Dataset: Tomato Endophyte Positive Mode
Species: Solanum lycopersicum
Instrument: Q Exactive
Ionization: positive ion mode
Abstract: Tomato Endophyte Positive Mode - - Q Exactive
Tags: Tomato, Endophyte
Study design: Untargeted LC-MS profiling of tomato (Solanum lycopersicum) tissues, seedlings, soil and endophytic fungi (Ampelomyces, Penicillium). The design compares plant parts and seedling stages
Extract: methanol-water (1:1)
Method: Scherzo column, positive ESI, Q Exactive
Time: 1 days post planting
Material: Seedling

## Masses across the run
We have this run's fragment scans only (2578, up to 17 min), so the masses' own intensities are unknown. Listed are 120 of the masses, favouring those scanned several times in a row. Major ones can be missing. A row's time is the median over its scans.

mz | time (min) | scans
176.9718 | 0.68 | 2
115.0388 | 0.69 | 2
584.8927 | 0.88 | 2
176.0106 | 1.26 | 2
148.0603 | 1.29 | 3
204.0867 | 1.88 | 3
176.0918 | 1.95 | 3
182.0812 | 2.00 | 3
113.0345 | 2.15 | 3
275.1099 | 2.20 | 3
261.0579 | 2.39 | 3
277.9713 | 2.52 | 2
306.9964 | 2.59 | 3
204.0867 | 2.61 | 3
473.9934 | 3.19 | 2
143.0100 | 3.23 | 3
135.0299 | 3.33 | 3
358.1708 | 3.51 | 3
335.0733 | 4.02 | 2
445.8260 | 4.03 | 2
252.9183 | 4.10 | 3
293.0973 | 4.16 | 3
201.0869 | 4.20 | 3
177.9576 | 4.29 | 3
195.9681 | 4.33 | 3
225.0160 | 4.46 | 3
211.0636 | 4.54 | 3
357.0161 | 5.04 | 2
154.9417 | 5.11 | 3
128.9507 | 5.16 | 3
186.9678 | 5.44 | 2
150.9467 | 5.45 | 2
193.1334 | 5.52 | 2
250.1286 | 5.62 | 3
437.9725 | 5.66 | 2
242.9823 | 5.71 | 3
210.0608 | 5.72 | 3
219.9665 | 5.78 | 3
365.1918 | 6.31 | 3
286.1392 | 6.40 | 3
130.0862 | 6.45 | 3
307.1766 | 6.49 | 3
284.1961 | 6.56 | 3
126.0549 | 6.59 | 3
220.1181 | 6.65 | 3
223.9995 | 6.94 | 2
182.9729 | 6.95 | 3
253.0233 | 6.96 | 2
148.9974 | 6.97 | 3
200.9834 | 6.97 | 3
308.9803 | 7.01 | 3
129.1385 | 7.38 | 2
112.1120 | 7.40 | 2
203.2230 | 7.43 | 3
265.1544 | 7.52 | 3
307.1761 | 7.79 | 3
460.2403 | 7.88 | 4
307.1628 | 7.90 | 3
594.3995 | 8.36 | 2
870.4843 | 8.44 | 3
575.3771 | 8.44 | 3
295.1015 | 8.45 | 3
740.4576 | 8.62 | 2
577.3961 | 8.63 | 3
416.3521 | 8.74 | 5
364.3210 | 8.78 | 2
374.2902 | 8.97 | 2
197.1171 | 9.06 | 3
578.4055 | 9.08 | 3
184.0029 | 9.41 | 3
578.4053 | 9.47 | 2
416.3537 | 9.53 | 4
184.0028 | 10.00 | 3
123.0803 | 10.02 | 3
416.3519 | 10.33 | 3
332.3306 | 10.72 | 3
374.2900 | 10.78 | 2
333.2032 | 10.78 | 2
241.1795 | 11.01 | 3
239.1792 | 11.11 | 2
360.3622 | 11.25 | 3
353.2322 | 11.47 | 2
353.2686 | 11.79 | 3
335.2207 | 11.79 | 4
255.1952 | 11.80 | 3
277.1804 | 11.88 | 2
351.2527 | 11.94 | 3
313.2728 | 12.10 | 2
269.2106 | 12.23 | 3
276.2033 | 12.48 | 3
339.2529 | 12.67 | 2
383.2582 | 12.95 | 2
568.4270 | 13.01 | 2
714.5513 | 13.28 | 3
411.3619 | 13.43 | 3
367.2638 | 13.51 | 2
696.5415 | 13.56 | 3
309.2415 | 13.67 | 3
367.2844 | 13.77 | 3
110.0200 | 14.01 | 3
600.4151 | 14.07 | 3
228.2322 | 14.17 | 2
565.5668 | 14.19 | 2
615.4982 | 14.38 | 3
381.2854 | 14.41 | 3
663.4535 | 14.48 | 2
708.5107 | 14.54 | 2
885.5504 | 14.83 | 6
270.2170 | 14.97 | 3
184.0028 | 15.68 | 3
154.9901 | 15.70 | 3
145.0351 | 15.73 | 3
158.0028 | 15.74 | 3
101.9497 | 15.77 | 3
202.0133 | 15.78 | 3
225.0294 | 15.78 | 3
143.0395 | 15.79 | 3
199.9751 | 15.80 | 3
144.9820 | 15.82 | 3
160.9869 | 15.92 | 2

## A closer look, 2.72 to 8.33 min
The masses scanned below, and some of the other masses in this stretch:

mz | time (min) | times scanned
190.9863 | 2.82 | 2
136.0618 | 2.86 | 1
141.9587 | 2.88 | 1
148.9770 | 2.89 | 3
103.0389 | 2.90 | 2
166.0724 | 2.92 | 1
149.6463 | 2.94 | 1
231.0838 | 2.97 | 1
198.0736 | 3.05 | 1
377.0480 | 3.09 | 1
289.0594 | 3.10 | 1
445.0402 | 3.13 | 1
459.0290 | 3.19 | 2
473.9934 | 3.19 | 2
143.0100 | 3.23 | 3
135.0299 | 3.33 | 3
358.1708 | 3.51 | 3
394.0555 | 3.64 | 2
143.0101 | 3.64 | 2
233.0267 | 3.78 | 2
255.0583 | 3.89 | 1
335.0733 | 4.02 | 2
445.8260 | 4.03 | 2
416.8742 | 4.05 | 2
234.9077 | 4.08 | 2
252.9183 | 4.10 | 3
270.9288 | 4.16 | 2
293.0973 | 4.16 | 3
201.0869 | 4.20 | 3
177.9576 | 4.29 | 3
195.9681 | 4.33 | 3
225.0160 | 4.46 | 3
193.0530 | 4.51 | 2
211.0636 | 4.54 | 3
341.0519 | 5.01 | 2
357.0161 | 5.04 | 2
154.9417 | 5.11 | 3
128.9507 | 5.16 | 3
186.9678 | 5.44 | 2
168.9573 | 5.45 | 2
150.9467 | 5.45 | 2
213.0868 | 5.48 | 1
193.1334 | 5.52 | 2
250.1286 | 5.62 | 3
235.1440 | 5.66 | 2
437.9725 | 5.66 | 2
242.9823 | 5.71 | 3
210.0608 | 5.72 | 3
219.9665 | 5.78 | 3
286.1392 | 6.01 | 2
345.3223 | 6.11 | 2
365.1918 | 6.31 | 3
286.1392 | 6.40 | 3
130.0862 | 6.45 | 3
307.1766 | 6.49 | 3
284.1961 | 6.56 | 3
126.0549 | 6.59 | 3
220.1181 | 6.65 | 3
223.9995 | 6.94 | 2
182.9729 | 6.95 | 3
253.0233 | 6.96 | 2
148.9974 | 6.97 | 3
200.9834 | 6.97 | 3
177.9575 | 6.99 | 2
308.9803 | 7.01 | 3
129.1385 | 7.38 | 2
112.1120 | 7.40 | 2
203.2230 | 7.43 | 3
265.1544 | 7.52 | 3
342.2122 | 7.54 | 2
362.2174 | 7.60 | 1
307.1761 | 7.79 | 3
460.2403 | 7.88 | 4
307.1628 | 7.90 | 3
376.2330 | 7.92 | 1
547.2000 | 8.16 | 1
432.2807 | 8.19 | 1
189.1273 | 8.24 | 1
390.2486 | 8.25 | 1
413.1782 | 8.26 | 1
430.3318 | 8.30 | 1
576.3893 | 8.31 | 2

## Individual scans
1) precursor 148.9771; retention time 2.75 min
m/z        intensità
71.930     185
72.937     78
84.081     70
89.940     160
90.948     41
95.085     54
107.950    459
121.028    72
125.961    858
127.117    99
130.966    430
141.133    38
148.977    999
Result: Reads as iron adduct ion (FeC2H7NO3+).

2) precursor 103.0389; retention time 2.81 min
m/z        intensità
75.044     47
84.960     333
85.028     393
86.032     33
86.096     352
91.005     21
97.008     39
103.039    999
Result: Precursor loses H2O to 85.028, CO to 75.044. By mass alone: 85.028 C4H5O2+, 75.044 C3H7O2+.

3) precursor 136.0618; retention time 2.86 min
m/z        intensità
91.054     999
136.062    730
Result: Ion formula C5H6N5+; adduct and structure open. Much of the strong signal is not assigned to this ion.

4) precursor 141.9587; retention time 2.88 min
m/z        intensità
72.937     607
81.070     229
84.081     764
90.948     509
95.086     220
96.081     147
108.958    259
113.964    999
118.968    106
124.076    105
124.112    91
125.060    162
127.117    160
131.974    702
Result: Likely inorganic or metal-containing ion.

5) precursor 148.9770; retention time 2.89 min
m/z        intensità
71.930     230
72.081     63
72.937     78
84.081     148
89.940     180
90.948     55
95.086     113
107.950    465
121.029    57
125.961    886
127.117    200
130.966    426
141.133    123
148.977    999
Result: Reads as iron adduct ion (FeC2H7NO3+).

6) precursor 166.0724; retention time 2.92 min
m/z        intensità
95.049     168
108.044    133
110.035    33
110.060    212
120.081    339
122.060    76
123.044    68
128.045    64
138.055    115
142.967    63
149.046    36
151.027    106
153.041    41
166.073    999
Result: Ion C6H8N5O+, likely [M+H]+ of C6H7N5O; structure open.

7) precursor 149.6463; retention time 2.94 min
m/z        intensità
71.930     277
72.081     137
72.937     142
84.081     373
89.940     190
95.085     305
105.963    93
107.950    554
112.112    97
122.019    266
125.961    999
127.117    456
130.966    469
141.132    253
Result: No confident match or formula.

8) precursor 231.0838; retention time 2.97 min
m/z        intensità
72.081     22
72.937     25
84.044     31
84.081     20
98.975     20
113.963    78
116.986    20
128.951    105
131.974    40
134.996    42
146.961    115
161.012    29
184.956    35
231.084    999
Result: By mass alone: 84.081 C5H10N+, 84.044 C4H6NO+, 72.081 C4H10N+.

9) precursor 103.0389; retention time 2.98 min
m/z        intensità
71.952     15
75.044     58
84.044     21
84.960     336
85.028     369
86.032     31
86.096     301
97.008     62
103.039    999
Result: Precursor loses H2O to 85.028, CO to 75.044. By mass alone: 85.028 C4H5O2+, 75.044 C3H7O2+.

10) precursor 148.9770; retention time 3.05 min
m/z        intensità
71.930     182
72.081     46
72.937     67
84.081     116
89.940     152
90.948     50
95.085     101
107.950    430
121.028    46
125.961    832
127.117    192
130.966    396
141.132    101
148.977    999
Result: Reads as iron adduct ion (FeC2H7NO3+).

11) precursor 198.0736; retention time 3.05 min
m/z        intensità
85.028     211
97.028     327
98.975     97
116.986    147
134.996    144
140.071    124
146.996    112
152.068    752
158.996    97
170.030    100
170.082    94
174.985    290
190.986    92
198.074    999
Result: Ion C7H13NNaO4+, likely [M+Na]+ of C7H13NO4; structure open.

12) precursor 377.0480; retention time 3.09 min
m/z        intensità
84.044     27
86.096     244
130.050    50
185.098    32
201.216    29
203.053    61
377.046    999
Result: By mass alone: 130.050 C5H8NO3+, 86.096 C5H12N+, 84.044 C4H6NO+.

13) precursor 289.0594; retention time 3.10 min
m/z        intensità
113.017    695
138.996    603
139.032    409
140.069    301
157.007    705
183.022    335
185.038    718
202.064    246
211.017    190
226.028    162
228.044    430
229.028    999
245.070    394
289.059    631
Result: Ion C9H13N4O5S+, likely [M+H]+ of C9H12N4O5S; structure open.
Peaks:
113.017 C4H5N2S+ (C5H8N2O5 lost)
138.996 C5H3N2OS+ (C4H10N2O4 lost)
139.032 C6H7N2S+ (C3H6N2O5 lost)
140.069 C5H8N4O+•
157.007 C5H5N2O2S+ (C4H8N2O3 lost)
183.022 C7H7N2O2S+ (C2H6N2O3 lost)
185.038 C7H9N2O2S+ (C2H4N2O3 lost)
202.064 C7H12N3O2S+ (C2HNO3 lost)
211.017 C8H7N2O3S+ (CH6N2O2 lost)
226.028 C8H8N3O3S+ (CH5NO2 lost)
228.044 C8H10N3O3S+ (CH3NO2 lost)
229.028 C8H9N2O4S+ (CH4N2O lost)
245.070 C8H13N4O3S+ (CO2 lost)
289.059 precursor

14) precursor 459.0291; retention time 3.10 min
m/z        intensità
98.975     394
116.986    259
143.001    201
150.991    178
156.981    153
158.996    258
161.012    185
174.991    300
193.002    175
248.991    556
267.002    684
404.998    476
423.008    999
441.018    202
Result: C10H21O16P2+ fits the precursor's mass; [M+H]+ of C10H20O16P2. Structure not assigned.
Peaks:
116.986 H7O3P2+
143.001 C2H9O3P2+
156.981 C2H7O4P2+
158.996 C2H9O4P2+
161.012 C2H11O4P2+
174.991 C2H9O5P2+
193.002 C2H11O6P2+
248.991 C4H11O8P2+
267.002 C4H13O9P2+ (C6H8O7 lost)
404.998 C10H15O13P2+ (3 H2O lost)
423.008 C10H17O14P2+ (2 H2O lost)
441.018 C10H19O15P2+ (H2O lost)

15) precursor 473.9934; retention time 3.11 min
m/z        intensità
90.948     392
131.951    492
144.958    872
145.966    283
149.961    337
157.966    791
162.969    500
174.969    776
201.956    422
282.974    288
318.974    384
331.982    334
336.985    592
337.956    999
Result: Likely inorganic or metal-containing ion.

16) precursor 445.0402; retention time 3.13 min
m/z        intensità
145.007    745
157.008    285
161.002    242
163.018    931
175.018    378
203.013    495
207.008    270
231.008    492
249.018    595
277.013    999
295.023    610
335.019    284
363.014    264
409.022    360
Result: Formula candidates: C12H19N2O12P2+, score 0.62. Top candidate: [M+H]+ of C12H18N2O12P2. If C12H19N2O12P2+: fragments: 363.014 C11H13N2O8P2+, 335.019 C10H13N2O7P2+, 295.023 C8H13N2O6P2+, 277.013 C8H11N2O5P2+, 249.018 C7H11N2O4P2+, 231.008 C7H9N2O3P2+, 207.008 C5H9N2O3P2+.

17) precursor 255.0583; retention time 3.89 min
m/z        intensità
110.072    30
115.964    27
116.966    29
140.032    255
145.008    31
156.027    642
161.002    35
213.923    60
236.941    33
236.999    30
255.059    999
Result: Ion C8H12N2NaO6+, likely [M+Na]+ of C8H12N2O6; structure open. Likely class: Carboxylic acids and derivatives.
Possible structures for C8H12N2O6 [M+Na]+ (probability):
2-[(2-acetamidoacetyl)amino]butanedioic acid, CC(=O)NCC(=O)NC(CC(=O)O)C(=O)O 0.43
2-(2-formamidopropanoylamino)butanedioic acid, CC(NC=O)C(=O)NC(CC(=O)O)C(=O)O 0.05
something else 0.52
Peaks:
140.032 C4H7NNaO3+ (C4H5NO3 lost)
156.027 C4H7NNaO4+ (C4H5NO2 lost)
255.059 precursor

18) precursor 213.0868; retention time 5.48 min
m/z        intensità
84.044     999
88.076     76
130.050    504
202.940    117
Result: Ion formula C9H13N2O4+; adduct and structure open.
Peaks:
84.044 C4H6NO+ (C5H7NO3 lost)
88.076 C4H10NO+ (C5H3NO3 lost)
130.050 C5H8NO3+ (C4H5NO lost)

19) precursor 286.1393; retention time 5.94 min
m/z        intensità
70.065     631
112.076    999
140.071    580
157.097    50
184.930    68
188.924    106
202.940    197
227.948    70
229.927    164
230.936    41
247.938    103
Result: Tentative composition C12H20N3O5+. This ion alone may not settle the call.
Peaks:
70.065 C4H8N+
112.076 C6H10NO+ (C6H10N2O4 lost)
140.071 C7H10NO2+ (C5H10N2O3 lost)
157.097 C7H13N2O2+ (C5H7NO3 lost)

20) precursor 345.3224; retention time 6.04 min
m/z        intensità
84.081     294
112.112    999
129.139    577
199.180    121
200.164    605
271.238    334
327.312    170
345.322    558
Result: Ion C18H41N4O2+, likely [M+H]+ of C18H40N4O2; structure open.
Possible structures for C18H40N4O2 [M+H]+ (probability):
CCCCCC(O)CC(=O)NCCCNCCCCNCCCN (in silico) 0.20
something else 0.80
Peaks:
84.081 C5H10N+
112.112 C7H14N+
129.139 C7H17N2+
199.180 C11H23N2O+ (C7H18N2O lost)
200.164 C11H22NO2+ (C7H19N3 lost)
271.238 C15H31N2O2+ (C3H10N2 lost)
327.312 C18H39N4O+ (H2O lost)
345.322 precursor

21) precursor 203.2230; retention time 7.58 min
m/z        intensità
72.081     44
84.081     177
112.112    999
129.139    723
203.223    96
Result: C10H26N4, seen as [M+H]+; assigned to Spermine, NCCCNCCCCNCCCN. Much of the strong signal is not assigned to this ion.

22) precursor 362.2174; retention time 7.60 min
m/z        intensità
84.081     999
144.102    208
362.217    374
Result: Formula candidates: C17H32NO7+, score 0.88. By mass alone: 144.102 C7H14NO2+, 84.081 C5H10N+.

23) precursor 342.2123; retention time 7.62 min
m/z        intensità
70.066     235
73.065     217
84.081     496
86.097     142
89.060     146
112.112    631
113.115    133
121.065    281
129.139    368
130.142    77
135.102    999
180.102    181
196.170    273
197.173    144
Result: Tentative composition C14H32NO8+. The call may need more than this one scan.
Peaks:
73.065 C4H9O+
89.060 C4H9O2+
121.065 C8H9O+
135.102 C6H15O3+
180.102 C10H14NO2+
196.170 C12H22NO+

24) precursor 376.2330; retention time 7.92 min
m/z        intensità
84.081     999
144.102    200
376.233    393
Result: Tentative composition C18H34NO7+.
Peaks:
84.081 C5H10N+
144.102 C7H14NO2+
376.233 precursor

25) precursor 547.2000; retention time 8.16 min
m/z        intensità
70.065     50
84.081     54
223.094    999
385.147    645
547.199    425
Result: Ion C22H36NaO14+, likely [M+Na]+ of C22H36O14; structure open.
Peaks:
223.094 C10H16NaO4+
385.147 C16H26NaO9+ (C6H10O5 lost)
547.199 precursor

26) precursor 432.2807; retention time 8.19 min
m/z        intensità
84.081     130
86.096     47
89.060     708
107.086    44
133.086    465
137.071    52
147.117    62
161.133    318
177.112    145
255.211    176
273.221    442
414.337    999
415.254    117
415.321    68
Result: Tentative composition C18H42NO10+.
Peaks:
89.060 C4H9O2+
107.086 C8H11+
133.086 C6H13O3+
147.117 C11H15+
161.133 C12H17+
177.112 C8H17O4+
415.254 C18H39O10+ (NH3 lost)

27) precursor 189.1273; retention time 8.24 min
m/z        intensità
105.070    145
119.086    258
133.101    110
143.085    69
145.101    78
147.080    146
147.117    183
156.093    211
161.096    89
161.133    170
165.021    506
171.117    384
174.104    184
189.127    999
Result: Ion formula C13H17O+; adduct and structure open.
Peaks:
105.070 C8H9+ (C5H8O lost)
119.086 C9H11+ (C4H6O lost)
133.101 C10H13+ (C3H4O lost)
143.085 C11H11+ (C2H6O lost)
145.101 C11H13+ (C2H4O lost)
147.080 C10H11O+ (C3H6 lost)
147.117 C11H15+ (C2H2O lost)
156.093 C12H12+•
161.096 C11H13O+ (C2H4 lost)
161.133 C12H17+ (CO lost)
171.117 C13H15+ (H2O lost)
174.104 C12H14O+•
189.127 precursor

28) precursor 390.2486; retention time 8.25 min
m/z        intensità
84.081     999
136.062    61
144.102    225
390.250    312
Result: Formula candidates: C19H36NO7+, score 0.86. By mass alone: 144.102 C7H14NO2+, 84.081 C5H10N+.

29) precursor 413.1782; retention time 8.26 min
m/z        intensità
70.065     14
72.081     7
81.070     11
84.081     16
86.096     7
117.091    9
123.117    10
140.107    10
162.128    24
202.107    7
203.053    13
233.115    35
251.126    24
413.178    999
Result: Precursor loses C6H10O5 to 251.126, C6H12O6 to 233.115. By mass alone: 162.128 C11H16N+, 123.117 C9H15+, 86.096 C5H12N+, 84.081 C5H10N+, 81.070 C6H9+, 72.081 C4H10N+, 70.065 C4H8N+.

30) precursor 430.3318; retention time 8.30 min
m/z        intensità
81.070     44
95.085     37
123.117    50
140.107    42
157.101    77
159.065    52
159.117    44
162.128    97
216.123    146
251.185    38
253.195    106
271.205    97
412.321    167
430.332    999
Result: Ion C27H44NO3+, likely [M+H]+ of C27H43NO3; structure open.
Peaks:
81.070 C6H9+
95.085 C7H11+
123.117 C9H15+
140.107 C8H14NO+
157.101 C12H13+
159.117 C12H15+
162.128 C11H16N+
253.195 C19H25+ (C8H19NO3 lost)
271.205 C19H27O+ (C8H17NO2 lost)
412.321 C27H42NO2+ (H2O lost)
430.332 precursor

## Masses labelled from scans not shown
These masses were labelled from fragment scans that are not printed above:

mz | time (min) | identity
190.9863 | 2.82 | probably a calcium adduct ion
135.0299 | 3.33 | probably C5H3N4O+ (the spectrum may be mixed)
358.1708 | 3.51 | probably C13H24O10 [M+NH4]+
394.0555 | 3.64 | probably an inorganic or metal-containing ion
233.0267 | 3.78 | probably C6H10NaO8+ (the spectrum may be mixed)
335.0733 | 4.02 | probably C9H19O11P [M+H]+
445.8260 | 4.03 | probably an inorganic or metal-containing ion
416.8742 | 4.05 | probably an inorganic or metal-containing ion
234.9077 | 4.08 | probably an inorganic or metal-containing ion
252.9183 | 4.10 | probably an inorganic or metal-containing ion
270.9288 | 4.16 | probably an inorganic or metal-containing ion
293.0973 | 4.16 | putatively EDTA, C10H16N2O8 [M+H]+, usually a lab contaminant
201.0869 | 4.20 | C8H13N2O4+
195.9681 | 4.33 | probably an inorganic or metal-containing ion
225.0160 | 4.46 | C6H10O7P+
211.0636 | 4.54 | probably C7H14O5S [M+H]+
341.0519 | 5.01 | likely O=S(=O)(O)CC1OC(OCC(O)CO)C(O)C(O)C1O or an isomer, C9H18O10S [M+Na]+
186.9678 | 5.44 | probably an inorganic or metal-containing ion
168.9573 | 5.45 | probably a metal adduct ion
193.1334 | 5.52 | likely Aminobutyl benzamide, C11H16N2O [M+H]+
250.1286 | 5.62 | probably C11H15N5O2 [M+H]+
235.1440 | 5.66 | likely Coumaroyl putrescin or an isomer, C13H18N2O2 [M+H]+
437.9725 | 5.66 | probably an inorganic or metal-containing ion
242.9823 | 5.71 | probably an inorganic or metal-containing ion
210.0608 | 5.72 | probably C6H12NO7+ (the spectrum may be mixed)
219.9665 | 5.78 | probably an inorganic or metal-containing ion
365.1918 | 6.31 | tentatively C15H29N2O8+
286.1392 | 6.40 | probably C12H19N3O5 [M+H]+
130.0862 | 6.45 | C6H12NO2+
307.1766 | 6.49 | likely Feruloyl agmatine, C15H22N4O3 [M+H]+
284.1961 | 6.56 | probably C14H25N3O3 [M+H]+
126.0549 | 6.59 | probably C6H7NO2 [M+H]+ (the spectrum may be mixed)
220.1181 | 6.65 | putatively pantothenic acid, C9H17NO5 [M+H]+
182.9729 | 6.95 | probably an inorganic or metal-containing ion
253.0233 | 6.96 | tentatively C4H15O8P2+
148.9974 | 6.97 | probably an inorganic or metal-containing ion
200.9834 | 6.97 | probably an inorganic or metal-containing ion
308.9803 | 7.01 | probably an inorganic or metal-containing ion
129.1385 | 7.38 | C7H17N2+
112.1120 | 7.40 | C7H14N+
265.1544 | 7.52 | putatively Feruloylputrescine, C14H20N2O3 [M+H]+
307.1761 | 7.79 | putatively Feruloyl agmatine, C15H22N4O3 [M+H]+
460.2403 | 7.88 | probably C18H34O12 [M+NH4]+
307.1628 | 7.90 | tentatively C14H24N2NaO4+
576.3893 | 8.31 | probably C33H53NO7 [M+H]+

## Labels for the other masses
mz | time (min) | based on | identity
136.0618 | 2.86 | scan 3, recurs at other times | probably C5H6N5+ (the spectrum may be mixed) (perhaps background, or a peak's tail)
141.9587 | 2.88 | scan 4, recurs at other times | probably an inorganic or metal-containing ion (perhaps background, or a peak's tail)
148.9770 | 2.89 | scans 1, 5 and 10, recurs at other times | probably an iron adduct ion (perhaps background, or a peak's tail)
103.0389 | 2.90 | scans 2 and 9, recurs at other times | unknown (perhaps background, or a peak's tail)
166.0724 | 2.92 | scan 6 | probably C6H7N5O [M+H]+
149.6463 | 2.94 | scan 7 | unknown
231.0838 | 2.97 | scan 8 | unknown
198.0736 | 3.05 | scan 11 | probably C7H13NO4 [M+Na]+
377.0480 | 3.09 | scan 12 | unknown
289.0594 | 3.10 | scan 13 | probably C9H12N4O5S [M+H]+
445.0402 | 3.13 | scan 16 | unknown
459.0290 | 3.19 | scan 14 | probably C10H20O16P2 [M+H]+
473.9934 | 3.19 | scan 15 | probably an inorganic or metal-containing ion
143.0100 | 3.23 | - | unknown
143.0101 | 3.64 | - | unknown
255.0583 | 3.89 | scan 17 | probably C8H12N2O6 [M+Na]+
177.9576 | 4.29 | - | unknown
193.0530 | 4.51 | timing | probably [M+H-H2O]+ of the molecule that gives 211.0636 (C7H14O5S)
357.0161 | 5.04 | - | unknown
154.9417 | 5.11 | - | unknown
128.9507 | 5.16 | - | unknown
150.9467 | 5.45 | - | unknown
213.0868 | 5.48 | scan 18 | C9H13N2O4+
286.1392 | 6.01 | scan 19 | tentatively C12H20N3O5+
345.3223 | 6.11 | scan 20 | probably C18H40N4O2 [M+H]+
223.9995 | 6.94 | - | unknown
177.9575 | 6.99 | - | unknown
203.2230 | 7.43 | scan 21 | likely Spermine, C10H26N4 [M+H]+ (the spectrum may be mixed)
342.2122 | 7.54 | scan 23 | tentatively C14H32NO8+
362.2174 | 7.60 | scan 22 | unknown
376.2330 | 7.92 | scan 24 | tentatively C18H34NO7+
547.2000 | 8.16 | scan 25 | probably C22H36O14 [M+Na]+
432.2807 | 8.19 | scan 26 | tentatively C18H42NO10+
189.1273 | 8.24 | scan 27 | C13H17O+
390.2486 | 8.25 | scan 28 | unknown
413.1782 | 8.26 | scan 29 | unknown
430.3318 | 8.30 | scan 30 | probably C27H43NO3 [M+H]+

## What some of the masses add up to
- At 4.54 min, 2 masses probably come from one molecule, C7H14O5S: 211.0636 [M+H]+ and 193.0530 [M+H-H2O]+.